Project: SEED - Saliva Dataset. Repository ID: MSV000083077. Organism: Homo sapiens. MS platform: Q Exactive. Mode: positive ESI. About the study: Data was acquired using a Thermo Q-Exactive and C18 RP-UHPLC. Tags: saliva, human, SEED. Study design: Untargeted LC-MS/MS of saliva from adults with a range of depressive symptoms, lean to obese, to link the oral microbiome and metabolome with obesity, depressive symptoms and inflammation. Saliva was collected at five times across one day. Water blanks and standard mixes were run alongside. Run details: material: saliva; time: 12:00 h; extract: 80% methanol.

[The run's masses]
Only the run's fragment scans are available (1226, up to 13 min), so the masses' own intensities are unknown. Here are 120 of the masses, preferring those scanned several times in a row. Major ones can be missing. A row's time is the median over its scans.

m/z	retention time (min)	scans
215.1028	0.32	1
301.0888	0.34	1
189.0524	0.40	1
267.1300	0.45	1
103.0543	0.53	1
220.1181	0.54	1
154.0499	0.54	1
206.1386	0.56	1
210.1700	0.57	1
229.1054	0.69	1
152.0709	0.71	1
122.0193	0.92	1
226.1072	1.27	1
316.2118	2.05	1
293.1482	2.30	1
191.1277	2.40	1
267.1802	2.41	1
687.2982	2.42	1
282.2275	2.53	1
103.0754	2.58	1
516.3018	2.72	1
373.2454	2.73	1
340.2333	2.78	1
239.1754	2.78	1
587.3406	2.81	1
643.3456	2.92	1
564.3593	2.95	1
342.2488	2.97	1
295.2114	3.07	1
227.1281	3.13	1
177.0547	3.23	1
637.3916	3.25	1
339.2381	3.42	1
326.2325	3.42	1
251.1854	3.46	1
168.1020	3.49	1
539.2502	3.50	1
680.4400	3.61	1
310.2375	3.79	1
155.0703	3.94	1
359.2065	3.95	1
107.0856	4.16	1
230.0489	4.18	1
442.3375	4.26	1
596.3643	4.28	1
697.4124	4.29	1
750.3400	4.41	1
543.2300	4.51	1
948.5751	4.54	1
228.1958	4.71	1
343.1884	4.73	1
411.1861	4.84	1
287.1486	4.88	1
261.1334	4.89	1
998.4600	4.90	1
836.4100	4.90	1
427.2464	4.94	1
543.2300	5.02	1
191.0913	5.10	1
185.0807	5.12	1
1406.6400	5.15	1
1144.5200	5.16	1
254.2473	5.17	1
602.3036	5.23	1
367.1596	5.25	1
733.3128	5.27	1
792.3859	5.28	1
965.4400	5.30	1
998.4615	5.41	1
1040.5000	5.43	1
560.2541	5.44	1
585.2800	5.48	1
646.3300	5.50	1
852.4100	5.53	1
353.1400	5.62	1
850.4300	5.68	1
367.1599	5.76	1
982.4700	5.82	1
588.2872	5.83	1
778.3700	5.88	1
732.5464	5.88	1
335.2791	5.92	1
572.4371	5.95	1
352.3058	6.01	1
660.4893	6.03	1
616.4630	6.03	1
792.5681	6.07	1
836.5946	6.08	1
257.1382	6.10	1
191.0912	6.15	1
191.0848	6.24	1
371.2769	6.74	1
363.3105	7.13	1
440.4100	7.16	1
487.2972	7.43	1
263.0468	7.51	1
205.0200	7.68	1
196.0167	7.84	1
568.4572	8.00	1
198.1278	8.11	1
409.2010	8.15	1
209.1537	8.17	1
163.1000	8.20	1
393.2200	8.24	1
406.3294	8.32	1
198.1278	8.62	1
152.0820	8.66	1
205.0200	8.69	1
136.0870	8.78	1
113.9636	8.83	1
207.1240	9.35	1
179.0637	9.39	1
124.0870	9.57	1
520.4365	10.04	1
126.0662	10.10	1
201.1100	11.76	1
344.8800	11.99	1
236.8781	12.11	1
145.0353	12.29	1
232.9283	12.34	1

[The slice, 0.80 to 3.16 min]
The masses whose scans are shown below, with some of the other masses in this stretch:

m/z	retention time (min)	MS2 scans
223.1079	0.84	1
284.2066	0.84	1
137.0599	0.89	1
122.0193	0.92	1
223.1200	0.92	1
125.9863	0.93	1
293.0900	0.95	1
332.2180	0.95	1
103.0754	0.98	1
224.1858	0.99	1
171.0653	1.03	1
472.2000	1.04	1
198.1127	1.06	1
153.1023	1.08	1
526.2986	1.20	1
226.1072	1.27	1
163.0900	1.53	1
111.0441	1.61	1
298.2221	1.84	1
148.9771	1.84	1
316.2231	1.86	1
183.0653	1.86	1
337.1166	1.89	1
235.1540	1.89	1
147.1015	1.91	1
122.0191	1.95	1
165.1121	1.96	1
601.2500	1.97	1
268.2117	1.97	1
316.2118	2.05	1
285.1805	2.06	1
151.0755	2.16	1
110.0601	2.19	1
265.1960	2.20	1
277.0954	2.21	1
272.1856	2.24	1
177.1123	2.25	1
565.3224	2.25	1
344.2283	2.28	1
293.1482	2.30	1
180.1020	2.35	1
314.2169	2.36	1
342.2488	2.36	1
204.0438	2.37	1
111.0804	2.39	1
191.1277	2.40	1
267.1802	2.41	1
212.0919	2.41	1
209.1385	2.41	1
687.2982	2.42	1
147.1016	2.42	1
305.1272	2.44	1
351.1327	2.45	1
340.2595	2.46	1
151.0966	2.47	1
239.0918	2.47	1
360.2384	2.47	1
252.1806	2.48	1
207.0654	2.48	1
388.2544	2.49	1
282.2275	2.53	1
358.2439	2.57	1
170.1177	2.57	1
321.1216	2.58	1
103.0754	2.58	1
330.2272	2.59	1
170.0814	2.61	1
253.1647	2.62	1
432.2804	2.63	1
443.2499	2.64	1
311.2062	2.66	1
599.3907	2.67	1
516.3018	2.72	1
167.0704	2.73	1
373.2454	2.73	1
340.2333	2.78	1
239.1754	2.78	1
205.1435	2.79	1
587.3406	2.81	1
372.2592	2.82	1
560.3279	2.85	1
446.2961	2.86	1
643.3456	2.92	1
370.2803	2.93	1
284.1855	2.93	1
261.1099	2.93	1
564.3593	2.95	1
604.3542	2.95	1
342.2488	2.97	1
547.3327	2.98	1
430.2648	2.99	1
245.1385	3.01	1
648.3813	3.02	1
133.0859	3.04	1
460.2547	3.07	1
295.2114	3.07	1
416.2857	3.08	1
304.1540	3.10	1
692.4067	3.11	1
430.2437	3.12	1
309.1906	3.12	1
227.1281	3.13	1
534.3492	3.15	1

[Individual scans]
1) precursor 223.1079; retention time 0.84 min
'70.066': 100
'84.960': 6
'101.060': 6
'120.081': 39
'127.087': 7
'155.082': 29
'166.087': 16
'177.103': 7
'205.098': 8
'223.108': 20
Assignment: Likely formula C11H14N2O3 ([M+H]+, ion C11H15N2O3+). Confidence 0.98. Likely class: Carboxylic acids and derivatives.
Assigned peaks:
  223.108: C11H15N2O3+ precursor
  205.098: C11H13N2O2+ loss of H2O
  177.103: C10H13N2O+ loss of CH2O2
  166.087: C9H12NO2+ loss of C2H3NO
  155.082: C7H11N2O2+ loss of C4H4O
  127.087: C6H11N2O+ loss of C5H4O2
  120.081: C8H10N+
  101.060: C5H9O2+
  70.066: C4H8N+
Candidates for C11H14N2O3 [M+H]+, with the chance of each:
  Glycyl-phenylalanine, NCC(=O)NC(Cc1ccccc1)C(=O)O (22%)
  other (78%)

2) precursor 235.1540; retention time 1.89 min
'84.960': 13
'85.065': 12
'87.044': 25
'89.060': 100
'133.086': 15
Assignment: Likely formula C11H22O5 ([M+H]+, ion C11H23O5+). Confidence 0.98. Likely class: Organooxygen compounds.
Assigned peaks:
  133.086: C6H13O3+
  89.060: C4H9O2+
  87.044: C4H7O2+
  85.065: C5H9O+
Candidates for C11H22O5 [M+H]+, with the chance of each:
  2-[2-[2-(2-prop-2-enoxyethoxy)ethoxy]ethoxy]ethanol, C=CCOCCOCCOCCOCCO (38%)
  2-[2-[2-(2-prop-1-en-2-yloxyethoxy)ethoxy]ethoxy]ethanol, C=C(C)OCCOCCOCCOCCO (12%)
  other (50%)

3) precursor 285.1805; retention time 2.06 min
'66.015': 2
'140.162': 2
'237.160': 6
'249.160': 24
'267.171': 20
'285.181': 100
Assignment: Likely formula C14H24N2O4 ([M+H]+, ion C14H25N2O4+). Confidence 0.78.
Assigned peaks:
  285.181: C14H25N2O4+ precursor
  267.171: C14H23N2O3+ loss of H2O
  249.160: C14H21N2O2+ loss of 2 H2O
  237.160: C13H21N2O2+ loss of CH4O2

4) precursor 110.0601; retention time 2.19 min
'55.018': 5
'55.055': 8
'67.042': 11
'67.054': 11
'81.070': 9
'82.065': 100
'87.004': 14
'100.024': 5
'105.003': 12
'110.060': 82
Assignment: Composition C6H8NO+; not identified further. Confidence 1.00.
Assigned peaks:
  110.060: C6H8NO+ precursor
  82.065: C5H8N+ loss of CO
  67.054: C5H7+ loss of HNCO
  55.055: C4H7+ loss of C2HNO
  55.018: C3H3O+ loss of C3H5N

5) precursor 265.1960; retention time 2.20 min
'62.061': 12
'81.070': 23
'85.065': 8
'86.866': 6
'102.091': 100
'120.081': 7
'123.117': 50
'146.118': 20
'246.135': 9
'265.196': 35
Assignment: By mass alone: 146.118 C7H16NO2+, 102.091 C5H12NO+, 81.070 C6H9+, 62.061 C2H8NO+. No confident formula. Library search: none.

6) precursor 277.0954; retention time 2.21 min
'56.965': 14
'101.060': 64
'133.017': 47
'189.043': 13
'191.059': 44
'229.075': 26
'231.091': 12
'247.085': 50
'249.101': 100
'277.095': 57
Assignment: Likely calcium adduct ion: CaC10H21O6+. Confidence 0.94.

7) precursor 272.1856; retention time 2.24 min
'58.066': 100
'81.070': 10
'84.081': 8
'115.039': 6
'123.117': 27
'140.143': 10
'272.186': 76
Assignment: Composition C14H26NO4+; not identified further. Confidence 1.00.
Assigned peaks:
  272.186: C14H26NO4+ precursor
  140.143: C9H18N+
  123.117: C9H15+
  115.039: C5H7O3+
  84.081: C5H10N+
  81.070: C6H9+
  58.066: C3H8N+

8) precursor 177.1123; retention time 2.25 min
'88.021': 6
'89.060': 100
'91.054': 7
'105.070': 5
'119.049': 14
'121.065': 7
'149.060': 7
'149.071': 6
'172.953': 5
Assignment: Composition C8H17O4+; not identified further. Confidence 1.00.
Assigned peaks:
  105.070: C8H9+
  91.054: C7H7+
  89.060: C4H9O2+ loss of C4H8O2

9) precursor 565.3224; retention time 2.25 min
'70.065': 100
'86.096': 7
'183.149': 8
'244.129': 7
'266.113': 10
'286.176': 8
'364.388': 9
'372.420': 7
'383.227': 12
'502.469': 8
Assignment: By mass alone: 86.096 C5H12N+, 70.065 C4H8N+. Commonly read as 70.065 (proline immonium), though other structures fit. No confident formula. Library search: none.

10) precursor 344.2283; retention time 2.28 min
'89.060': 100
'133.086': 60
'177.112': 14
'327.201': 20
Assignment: C14H30O8, seen as [M+NH4]+; assigned to heptaethylene glycol, OCCOCCOCCOCCOCCOCCOCCO. Confidence 0.96. Likely class: Organooxygen compounds.
Assigned peaks:
  327.201: C14H31O8+ loss of NH3
  177.112: C8H17O4+ from *CCOCCOCCOCCO
  133.086: C6H13O3+ from *CCOCCOCCO
  89.060: C4H9O2+ from *CCOCCO
Candidates for C14H30O8 [M+NH4]+, with the chance of each:
  heptaethylene glycol, OCCOCCOCCOCCOCCOCCOCCO (96%)
  other (4%)

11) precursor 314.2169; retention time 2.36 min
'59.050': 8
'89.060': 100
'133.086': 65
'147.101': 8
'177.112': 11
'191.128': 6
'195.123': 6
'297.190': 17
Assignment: Likely formula C13H28O7 ([M+NH4]+, ion C13H32NO7+). Confidence 1.00. Likely class: Organooxygen compounds.
Assigned peaks:
  297.190: C13H29O7+ loss of NH3
  195.123: C8H19O5+
  147.101: C7H15O3+
  133.086: C6H13O3+
  89.060: C4H9O2+
  59.050: C3H7O+

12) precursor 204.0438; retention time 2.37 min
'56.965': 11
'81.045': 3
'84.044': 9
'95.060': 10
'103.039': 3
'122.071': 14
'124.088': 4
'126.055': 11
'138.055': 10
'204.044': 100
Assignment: Composition C6H10N3O3S+; not identified further. This ion alone may not settle the call. Confidence 0.96.
Assigned peaks:
  204.044: C6H10N3O3S+ precursor
  126.055: C6H8NO2+ loss of H2N2OS
  124.088: C6H10N3+ loss of SO3
  122.071: C6H8N3+ loss of H2O3S
  103.039: C4H7O3+
  95.060: C5H7N2+
  84.044: C4H6NO+
  81.045: C4H5N2+

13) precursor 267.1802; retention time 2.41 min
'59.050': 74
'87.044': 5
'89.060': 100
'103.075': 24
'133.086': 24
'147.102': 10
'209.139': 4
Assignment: Composition C12H27O6+; not identified further. Confidence 1.00.
Assigned peaks:
  209.139: C9H21O5+ loss of C3H6O
  147.102: C7H15O3+
  133.086: C6H13O3+
  103.075: C5H11O2+
  89.060: C4H9O2+
  87.044: C4H7O2+
  59.050: C3H7O+

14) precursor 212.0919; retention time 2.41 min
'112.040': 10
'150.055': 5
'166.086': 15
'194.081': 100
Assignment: Likely formula C10H13NO4 ([M+H]+, ion C10H14NO4+). Confidence 0.97.
Assigned peaks:
  194.081: C10H12NO3+ loss of H2O
  166.086: C9H12NO2+ loss of CH2O2
  150.055: C8H8NO2+ loss of C2H6O2
  112.040: C5H6NO2+
Candidates for C10H13NO4 [M+H]+, with the chance of each:
  5-(3-methyl-2,5-dioxopyrrol-1-yl)pentanoic acid, CC1=CC(=O)N(CCCCC(=O)O)C1=O (7%)
  5-(3-hydroxy-2-oxo-1-pyridinyl)pentanoic acid, O=C(O)CCCCn1cccc(O)c1=O (4%)
  other (89%)

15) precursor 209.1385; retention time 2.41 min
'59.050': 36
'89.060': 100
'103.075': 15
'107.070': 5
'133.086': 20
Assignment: Likely formula C9H20O5 ([M+H]+, ion C9H21O5+). Confidence 0.99. Likely class: Organooxygen compounds.
Assigned peaks:
  133.086: C6H13O3+ loss of C3H8O2
  107.070: C4H11O3+
  103.075: C5H11O2+
  89.060: C4H9O2+
  59.050: C3H7O+
Candidates for C9H20O5 [M+H]+, with the chance of each:
  2-[2-[2-(2-hydroxyethoxy)ethoxy]ethoxy]propan-1-ol, CC(CO)OCCOCCOCCO (in silico) (16%)
  COCCOCCOCCOCCO (6%)
  other (78%)

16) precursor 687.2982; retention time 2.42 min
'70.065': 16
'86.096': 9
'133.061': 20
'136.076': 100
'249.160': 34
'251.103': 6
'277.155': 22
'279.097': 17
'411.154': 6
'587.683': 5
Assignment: Likely formula C32H42N6O11 ([M+H]+, ion C32H43N6O11+). Confidence 0.99.
Assigned peaks:
  279.097: C13H15N2O5+
  277.155: C15H21N2O3+
  251.103: C12H15N2O4+
  249.160: C14H21N2O2+
  136.076: C8H10NO+
  133.061: C4H9N2O3+
  86.096: C5H12N+
  70.065: C4H8N+

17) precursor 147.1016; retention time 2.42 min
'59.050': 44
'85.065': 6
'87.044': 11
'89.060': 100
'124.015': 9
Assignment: Composition C7H15O3+; not identified further. Confidence 1.00.
Assigned peaks:
  89.060: C4H9O2+ loss of C3H6O
  87.044: C4H7O2+ loss of C3H8O
  85.065: C5H9O+ loss of C2H6O2
  59.050: C3H7O+ loss of C4H8O2

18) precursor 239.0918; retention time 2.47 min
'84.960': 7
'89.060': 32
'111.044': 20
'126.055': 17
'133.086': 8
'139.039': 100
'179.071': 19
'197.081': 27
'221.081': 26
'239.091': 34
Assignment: Likely formula C12H14O5 ([M+H]+, ion C12H15O5+). Confidence 0.99.
Assigned peaks:
  239.091: C12H15O5+ precursor
  221.081: C12H13O4+ loss of H2O
  197.081: C10H13O4+ loss of C2H2O
  179.071: C10H11O3+ loss of C2H4O2
  139.039: C7H7O3+
  111.044: C6H7O2+
  89.060: C4H9O2+

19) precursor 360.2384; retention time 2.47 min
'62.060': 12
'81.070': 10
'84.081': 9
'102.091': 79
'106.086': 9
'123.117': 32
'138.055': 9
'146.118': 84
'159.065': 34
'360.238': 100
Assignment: Likely formula C18H33NO6 ([M+H]+, ion C18H34NO6+). Confidence 0.98.
Assigned peaks:
  360.238: C18H34NO6+ precursor
  159.065: C7H11O4+
  146.118: C7H16NO2+
  138.055: C7H8NO2+
  123.117: C9H15+
  106.086: C4H12NO2+
  102.091: C5H12NO+
  84.081: C5H10N+
  81.070: C6H9+
  62.060: C2H8NO+
Candidates for C18H33NO6 [M+H]+, with the chance of each:
  COC(=O)CCC(=O)OC1CC(C)(C)N(OCC(C)(C)O)C(C)(C)C1 (4%)
  CC(C)(O)CON1C(C)(C)CC(OC(=O)CCCC(=O)O)CC1(C)C (3%)
  CC1(C)CC(O)CC(C)(C)N1CCOCCOC(=O)CCCC(=O)O (in silico) (3%)
  other (90%)

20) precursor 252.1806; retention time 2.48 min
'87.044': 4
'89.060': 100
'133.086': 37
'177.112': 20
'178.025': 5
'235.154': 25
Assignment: Composition C11H26NO5+; not identified further. Confidence 1.00.
Assigned peaks:
  235.154: C11H23O5+ loss of NH3
  177.112: C8H17O4+ loss of C3H9NO
  133.086: C6H13O3+
  89.060: C4H9O2+
  87.044: C4H7O2+

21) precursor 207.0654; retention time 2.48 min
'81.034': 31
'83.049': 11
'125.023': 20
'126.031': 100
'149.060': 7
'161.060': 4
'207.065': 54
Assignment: Composition C11H11O4+; not identified further. Confidence 0.95.
Assigned peaks:
  207.065: C11H11O4+ precursor
  161.060: C10H9O2+ loss of CH2O2
  149.060: C9H9O2+ loss of C2H2O2
  126.031: C6H6O3+•
  125.023: C6H5O3+ loss of C5H6O
  83.049: C5H7O+
  81.034: C5H5O+

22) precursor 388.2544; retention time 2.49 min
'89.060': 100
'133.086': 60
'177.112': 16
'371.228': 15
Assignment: C16H34O9, seen as [M+NH4]+; assigned to Octaethylene glycol, OCCOCCOCCOCCOCCOCCOCCOCCO. Confidence 0.90.
Assigned peaks:
  371.228: C16H35O9+ loss of NH3
  177.112: C8H17O4+ from *CCOCCOCCOCCO
  133.086: C6H13O3+ from *CCOCCOCCO
  89.060: C4H9O2+ from *CCOCCO
Candidates for C16H34O9 [M+NH4]+, with the chance of each:
  Octaethylene glycol, OCCOCCOCCOCCOCCOCCOCCOCCO (90%)
  other (10%)

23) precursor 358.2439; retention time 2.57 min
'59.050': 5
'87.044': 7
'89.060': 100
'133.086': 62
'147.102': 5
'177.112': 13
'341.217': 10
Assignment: Likely formula C15H32O8 ([M+NH4]+, ion C15H36NO8+). Confidence 1.00. Likely class: Organooxygen compounds.
Assigned peaks:
  341.217: C15H33O8+ loss of NH3
  177.112: C8H17O4+
  147.102: C7H15O3+
  133.086: C6H13O3+
  89.060: C4H9O2+
  87.044: C4H7O2+
  59.050: C3H7O+

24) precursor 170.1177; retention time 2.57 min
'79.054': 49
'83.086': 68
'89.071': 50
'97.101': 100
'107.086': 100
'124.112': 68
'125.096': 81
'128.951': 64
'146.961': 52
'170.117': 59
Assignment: Composition C9H16NO2+; not identified further. Confidence 1.00.
Assigned peaks:
  170.117: C9H16NO2+ precursor
  125.096: C8H13O+ loss of CH3NO
  124.112: C8H14N+ loss of CH2O2
  107.086: C8H11+ loss of CH5NO2
  97.101: C7H13+ loss of C2H3NO2
  83.086: C6H11+ loss of C3H5NO2
  79.054: C6H7+ loss of C3H9NO2
Candidates for C9H17NO3 [M+H-H2O]+, with the chance of each:
  9-amino-9-oxononanoic acid, NC(=O)CCCCCCCC(=O)O (10%)
  other (90%)

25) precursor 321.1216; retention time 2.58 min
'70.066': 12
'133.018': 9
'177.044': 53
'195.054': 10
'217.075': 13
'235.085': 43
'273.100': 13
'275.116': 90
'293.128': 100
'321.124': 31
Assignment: Mass differences fit CO to 293.128, CH2O2 to 275.116. By mass alone: 70.066 C4H8N+. No confident formula. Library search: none.

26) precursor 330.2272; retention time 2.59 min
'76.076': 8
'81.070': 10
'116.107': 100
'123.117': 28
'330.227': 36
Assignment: Likely formula C17H31NO5 ([M+H]+, ion C17H32NO5+). Confidence 0.97. Likely class: Fatty Acyls.
Assigned peaks:
  330.227: C17H32NO5+ precursor
  123.117: C9H15+
  116.107: C6H14NO+
  81.070: C6H9+
  76.076: C3H10NO+
Candidates for C17H31NO5 [M+H]+, with the chance of each:
  COCCN1C(C)(C)CC(OC(=O)CCCC(=O)O)CC1(C)C (in silico) (9%)
  COCCN1C(C)(C)CC(OC(=O)CCC(=O)OC)CC1(C)C (in silico) (6%)
  other (85%)

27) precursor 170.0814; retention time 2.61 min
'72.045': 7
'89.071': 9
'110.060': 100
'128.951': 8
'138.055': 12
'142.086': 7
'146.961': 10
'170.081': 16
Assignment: Composition C8H12NO3+; not identified further. Confidence 1.00.
Assigned peaks:
  170.081: C8H12NO3+ precursor
  142.086: C7H12NO2+ loss of CO
  138.055: C7H8NO2+ loss of CH4O
  110.060: C6H8NO+ loss of C2H4O2
  72.045: C3H6NO+ loss of C5H6O2

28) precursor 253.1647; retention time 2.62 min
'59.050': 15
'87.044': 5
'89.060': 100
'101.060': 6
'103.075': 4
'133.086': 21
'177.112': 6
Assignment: Likely formula C11H24O6 ([M+H]+, ion C11H25O6+). Confidence 0.98. Likely class: Organooxygen compounds.
Assigned peaks:
  177.112: C8H17O4+ loss of C3H8O2
  133.086: C6H13O3+
  103.075: C5H11O2+
  101.060: C5H9O2+
  89.060: C4H9O2+
  87.044: C4H7O2+
  59.050: C3H7O+
Candidates for C11H24O6 [M+H]+, with the chance of each:
  CC(CO)OCCOCCOCCOCCO (in silico) (11%)
  other (89%)

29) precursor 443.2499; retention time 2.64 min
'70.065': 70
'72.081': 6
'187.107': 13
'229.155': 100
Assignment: Likely formula C20H34N4O7 ([M+H]+, ion C20H35N4O7+). Confidence 1.00.
Assigned peaks:
  229.155: C11H21N2O3+
  187.107: C8H15N2O3+
  72.081: C4H10N+
  70.065: C4H8N+
Candidates for C20H34N4O7 [M+H]+, with the chance of each:
  CC(C)CC(NC(=O)C1CCCN1C(=O)C(NC(=O)C(N)CC(=O)O)C(C)C)C(=O)O (in silico) (7%)
  CCC(C)C(NC(=O)C1CCCN1C(=O)C(NC(=O)C(N)CC(=O)O)C(C)C)C(=O)O (in silico) (4%)
  other (89%)

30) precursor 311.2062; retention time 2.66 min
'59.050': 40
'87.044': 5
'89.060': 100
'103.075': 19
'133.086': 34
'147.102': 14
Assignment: Likely formula C14H30O7 ([M+H]+, ion C14H31O7+). Confidence 0.99. Likely class: Organooxygen compounds.
Assigned peaks:
  147.102: C7H15O3+
  133.086: C6H13O3+
  103.075: C5H11O2+
  89.060: C4H9O2+
  87.044: C4H7O2+
  59.050: C3H7O+
Candidates for C14H30O7 [M+H]+, with the chance of each:
  CC(O)COC(C)COCCOCCOCCOCCO (in silico) (8%)
  CC(CO)OCC(C)OCCOCCOCCOCCO (in silico) (7%)
  CC(O)COCCOCCOCCOCCOCC(C)O (in silico) (3%)
  other (82%)

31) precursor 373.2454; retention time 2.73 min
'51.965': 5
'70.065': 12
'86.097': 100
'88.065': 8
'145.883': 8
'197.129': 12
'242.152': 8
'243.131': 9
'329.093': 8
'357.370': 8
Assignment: Likely formula C17H32N4O5 ([M+H]+, ion C17H33N4O5+). Confidence 0.93.
Assigned peaks:
  197.129: C10H17N2O2+
  86.097: C5H12N+
  70.065: C4H8N+

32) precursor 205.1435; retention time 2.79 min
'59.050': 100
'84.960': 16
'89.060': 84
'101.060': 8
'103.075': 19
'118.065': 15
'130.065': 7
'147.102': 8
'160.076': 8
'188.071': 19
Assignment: Composition C10H21O4+; not identified further. Confidence 1.00.
Assigned peaks:
  147.102: C7H15O3+ loss of C3H6O
  103.075: C5H11O2+
  101.060: C5H9O2+
  89.060: C4H9O2+
  59.050: C3H7O+
Candidates for C10H20O4 [M+H]+, with the chance of each:
  1,4,7,11-tetraoxacyclotetradecane, C1COCCCOCCOCCOC1 (15%)
  1,4,8,11-tetraoxacyclotetradecane, C1COCCOCCCOCCOC1 (4%)
  other (81%)

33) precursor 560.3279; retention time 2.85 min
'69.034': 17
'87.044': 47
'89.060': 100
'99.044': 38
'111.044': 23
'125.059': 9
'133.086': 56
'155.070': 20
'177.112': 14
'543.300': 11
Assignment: Likely formula C24H46O13 ([M+NH4]+, ion C24H50NO13+). Confidence 0.97.
Assigned peaks:
  543.300: C24H47O13+ loss of NH3
  177.112: C8H17O4+
  155.070: C8H11O3+
  133.086: C6H13O3+
  125.059: C7H9O2+
  111.044: C6H7O2+
  99.044: C5H7O2+
  89.060: C4H9O2+
  87.044: C4H7O2+
  69.034: C4H5O+

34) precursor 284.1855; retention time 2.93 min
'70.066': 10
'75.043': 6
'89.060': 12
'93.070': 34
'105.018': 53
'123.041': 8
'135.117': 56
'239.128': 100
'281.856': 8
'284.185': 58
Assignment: Composition C15H26NO4+; not identified further. Confidence 0.92.
Assigned peaks:
  284.185: C15H26NO4+ precursor
  239.128: C13H19O4+ loss of C2H7N
  135.117: C10H15+
  105.018: C3H5O4+
  93.070: C7H9+
  75.043: C3H7O2+

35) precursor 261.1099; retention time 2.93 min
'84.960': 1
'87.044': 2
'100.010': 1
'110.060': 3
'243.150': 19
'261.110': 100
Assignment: Composition C13H18NaO4+; not identified further. This ion alone may not settle the call.

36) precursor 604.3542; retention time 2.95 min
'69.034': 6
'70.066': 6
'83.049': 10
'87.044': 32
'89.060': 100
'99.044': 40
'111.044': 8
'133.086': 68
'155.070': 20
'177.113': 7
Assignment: Likely formula C26H50O14 ([M+NH4]+, ion C26H54NO14+). Confidence 0.91.
Assigned peaks:
  177.113: C8H17O4+
  155.070: C8H11O3+
  133.086: C6H13O3+
  111.044: C6H7O2+
  99.044: C5H7O2+
  89.060: C4H9O2+
  87.044: C4H7O2+
  83.049: C5H7O+
  69.034: C4H5O+
Candidates for C26H50O14 [M+NH4]+, with the chance of each:
  OCCOCCOCCOCCOCCOC1COC2C(OCCOCCOCCOCCOCCO)COC12 (in silico) (11%)
  OCCOCCOCCOCCOCCOCCOC1COC2C(OCCOCCOCCOCCO)COC12 (in silico) (4%)
  other (85%)

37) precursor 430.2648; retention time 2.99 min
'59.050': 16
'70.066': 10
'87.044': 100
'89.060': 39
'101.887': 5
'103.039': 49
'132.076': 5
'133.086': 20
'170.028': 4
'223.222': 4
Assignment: Likely formula C18H36O10 ([M+NH4]+, ion C18H40NO10+). Confidence 0.95.
Assigned peaks:
  133.086: C6H13O3+
  103.039: C4H7O3+
  89.060: C4H9O2+
  87.044: C4H7O2+
  59.050: C3H7O+
Candidates for C18H36O10 [M+NH4]+, with the chance of each:
  CC(=O)OCCOCCOCCOCCOCCOCCOCCOCCO (in silico) (19%)
  OCCOCCOCCOC=COCCOCCOCCOCCOCCO (4%)
  other (77%)

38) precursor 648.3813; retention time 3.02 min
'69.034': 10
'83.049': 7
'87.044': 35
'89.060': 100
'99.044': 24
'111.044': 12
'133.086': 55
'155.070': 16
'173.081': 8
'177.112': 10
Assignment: Likely formula C28H54O15 ([M+NH4]+, ion C28H58NO15+). Confidence 0.94.
Assigned peaks:
  177.112: C8H17O4+
  173.081: C8H13O4+
  155.070: C8H11O3+
  133.086: C6H13O3+
  111.044: C6H7O2+
  99.044: C5H7O2+
  89.060: C4H9O2+
  87.044: C4H7O2+
  83.049: C5H7O+
  69.034: C4H5O+
Candidates for C28H54O15 [M+NH4]+, with the chance of each:
  OCCOCCOCCOCCOCCOCCOC1COC2C(OCCOCCOCCOCCOCCO)COC12 (in silico) (14%)
  other (86%)

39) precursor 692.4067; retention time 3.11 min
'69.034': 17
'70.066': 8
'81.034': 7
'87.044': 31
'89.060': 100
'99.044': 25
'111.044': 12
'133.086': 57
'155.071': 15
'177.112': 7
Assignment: Composition C30H62NO16+; not identified further. Confidence 0.98.
Assigned peaks:
  177.112: C8H17O4+
  155.071: C8H11O3+
  133.086: C6H13O3+
  111.044: C6H7O2+
  99.044: C5H7O2+
  89.060: C4H9O2+
  87.044: C4H7O2+
  81.034: C5H5O+
  69.034: C4H5O+

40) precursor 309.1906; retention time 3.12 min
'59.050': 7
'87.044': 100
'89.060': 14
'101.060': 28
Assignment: Ion formula probably C14H29O7+. This ion alone may not settle the call. Confidence 0.78.
Assigned peaks:
  101.060: C5H9O2+
  89.060: C4H9O2+
  87.044: C4H7O2+
  59.050: C3H7O+

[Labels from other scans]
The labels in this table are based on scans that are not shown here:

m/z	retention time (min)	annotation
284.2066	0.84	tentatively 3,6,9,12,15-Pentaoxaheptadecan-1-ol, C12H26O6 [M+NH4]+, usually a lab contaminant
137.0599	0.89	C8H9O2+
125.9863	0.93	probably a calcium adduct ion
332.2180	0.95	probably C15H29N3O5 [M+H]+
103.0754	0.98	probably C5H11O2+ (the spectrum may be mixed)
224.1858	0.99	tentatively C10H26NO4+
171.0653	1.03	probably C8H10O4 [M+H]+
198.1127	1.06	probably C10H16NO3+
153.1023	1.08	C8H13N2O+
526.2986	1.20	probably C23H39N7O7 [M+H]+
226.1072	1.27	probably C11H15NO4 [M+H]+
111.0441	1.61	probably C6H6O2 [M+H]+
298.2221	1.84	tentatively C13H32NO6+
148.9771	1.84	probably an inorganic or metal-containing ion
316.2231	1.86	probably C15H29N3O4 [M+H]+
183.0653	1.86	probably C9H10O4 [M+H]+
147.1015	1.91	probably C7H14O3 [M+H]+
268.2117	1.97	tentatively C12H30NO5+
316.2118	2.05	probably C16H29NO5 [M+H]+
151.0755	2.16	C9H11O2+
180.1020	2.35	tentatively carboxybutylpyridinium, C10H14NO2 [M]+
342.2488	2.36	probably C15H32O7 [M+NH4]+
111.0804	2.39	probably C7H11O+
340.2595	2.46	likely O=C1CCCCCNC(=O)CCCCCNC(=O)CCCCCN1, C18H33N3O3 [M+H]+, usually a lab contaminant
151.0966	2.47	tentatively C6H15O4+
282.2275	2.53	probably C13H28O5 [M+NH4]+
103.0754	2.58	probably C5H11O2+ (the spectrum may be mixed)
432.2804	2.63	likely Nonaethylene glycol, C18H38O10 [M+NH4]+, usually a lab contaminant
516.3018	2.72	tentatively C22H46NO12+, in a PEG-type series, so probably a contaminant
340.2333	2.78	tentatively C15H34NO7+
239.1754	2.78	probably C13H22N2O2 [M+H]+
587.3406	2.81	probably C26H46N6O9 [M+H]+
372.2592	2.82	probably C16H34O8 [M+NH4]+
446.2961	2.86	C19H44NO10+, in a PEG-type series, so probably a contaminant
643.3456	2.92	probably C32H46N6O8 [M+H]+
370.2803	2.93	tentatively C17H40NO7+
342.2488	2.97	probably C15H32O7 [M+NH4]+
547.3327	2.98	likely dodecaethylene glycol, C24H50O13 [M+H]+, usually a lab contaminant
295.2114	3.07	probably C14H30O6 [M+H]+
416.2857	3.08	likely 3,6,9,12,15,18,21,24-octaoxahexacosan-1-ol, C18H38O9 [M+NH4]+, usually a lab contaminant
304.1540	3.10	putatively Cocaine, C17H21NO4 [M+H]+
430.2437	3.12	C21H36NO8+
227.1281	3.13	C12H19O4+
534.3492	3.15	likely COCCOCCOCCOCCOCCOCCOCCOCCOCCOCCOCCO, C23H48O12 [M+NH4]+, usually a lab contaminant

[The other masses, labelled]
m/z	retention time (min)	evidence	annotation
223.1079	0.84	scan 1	probably C11H14N2O3 [M+H]+
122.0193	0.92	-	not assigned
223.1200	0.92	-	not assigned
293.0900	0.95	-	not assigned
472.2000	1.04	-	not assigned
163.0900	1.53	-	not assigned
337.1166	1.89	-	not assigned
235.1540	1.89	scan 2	probably C11H22O5 [M+H]+
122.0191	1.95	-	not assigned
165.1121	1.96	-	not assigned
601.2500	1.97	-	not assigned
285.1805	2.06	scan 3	probably C14H24N2O4 [M+H]+
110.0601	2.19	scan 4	C6H8NO+
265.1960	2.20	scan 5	not assigned
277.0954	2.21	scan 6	probably a calcium adduct ion
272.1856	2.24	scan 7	C14H26NO4+
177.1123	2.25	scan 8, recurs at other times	C8H17O4+ (perhaps background, or a peak's tail)
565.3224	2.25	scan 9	not assigned
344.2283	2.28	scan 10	heptaethylene glycol, C14H30O8 [M+NH4]+, usually a lab contaminant
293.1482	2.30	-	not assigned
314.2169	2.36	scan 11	probably C13H28O7 [M+NH4]+, in a PEG-type series, so probably a contaminant
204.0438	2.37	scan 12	probably C6H10N3O3S+
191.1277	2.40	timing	probably [M+H-H2O]+ of the molecule that gives 209.1385 (C9H20O5)
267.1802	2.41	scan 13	C12H27O6+
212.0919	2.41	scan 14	probably C10H13NO4 [M+H]+
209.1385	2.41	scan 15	probably C9H20O5 [M+H]+
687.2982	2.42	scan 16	probably C32H42N6O11 [M+H]+
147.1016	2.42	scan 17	C7H15O3+
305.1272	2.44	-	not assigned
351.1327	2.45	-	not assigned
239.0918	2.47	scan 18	probably C12H14O5 [M+H]+
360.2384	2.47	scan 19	probably C18H33NO6 [M+H]+
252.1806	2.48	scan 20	C11H26NO5+
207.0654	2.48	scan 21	C11H11O4+
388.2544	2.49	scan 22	Octaethylene glycol, C16H34O9 [M+NH4]+, usually a lab contaminant
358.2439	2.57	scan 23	probably C15H32O8 [M+NH4]+, in a PEG-type series, so probably a contaminant
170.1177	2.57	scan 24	C9H16NO2+
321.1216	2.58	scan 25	not assigned
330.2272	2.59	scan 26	probably C17H31NO5 [M+H]+
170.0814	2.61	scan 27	C8H12NO3+
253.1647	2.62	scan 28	probably C11H24O6 [M+H]+
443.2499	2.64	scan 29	probably C20H34N4O7 [M+H]+
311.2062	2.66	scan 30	probably C14H30O7 [M+H]+
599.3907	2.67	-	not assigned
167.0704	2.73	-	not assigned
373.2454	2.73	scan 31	probably C17H32N4O5 [M+H]+
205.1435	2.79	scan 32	C10H21O4+
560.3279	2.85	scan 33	probably C24H46O13 [M+NH4]+, in a PEG-type series, so probably a contaminant
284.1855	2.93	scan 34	C15H26NO4+
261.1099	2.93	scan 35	probably C13H18NaO4+
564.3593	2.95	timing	probably [M+NH4]+ of the molecule that gives 547.3327 (likely dodecaethylene glycol), usually a lab contaminant
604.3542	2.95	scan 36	probably C26H50O14 [M+NH4]+, in a PEG-type series, so probably a contaminant
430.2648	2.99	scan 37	probably C18H36O10 [M+NH4]+
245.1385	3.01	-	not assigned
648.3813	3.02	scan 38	probably C28H54O15 [M+NH4]+, in a PEG-type series, so probably a contaminant
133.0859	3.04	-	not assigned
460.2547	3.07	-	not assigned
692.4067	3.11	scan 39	C30H62NO16+, in a PEG-type series, so probably a contaminant
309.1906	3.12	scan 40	tentatively C14H29O7+

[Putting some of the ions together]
- At 2.41 min, 2 masses probably come from one molecule, C9H20O5: 209.1385 [M+H]+ and 191.1277 [M+H-H2O]+.
- At 2.98 min, 2 masses probably come from one molecule, likely dodecaethylene glycol (C24H50O13), usually a lab contaminant: 547.3327 [M+H]+ and 564.3593 [M+NH4]+.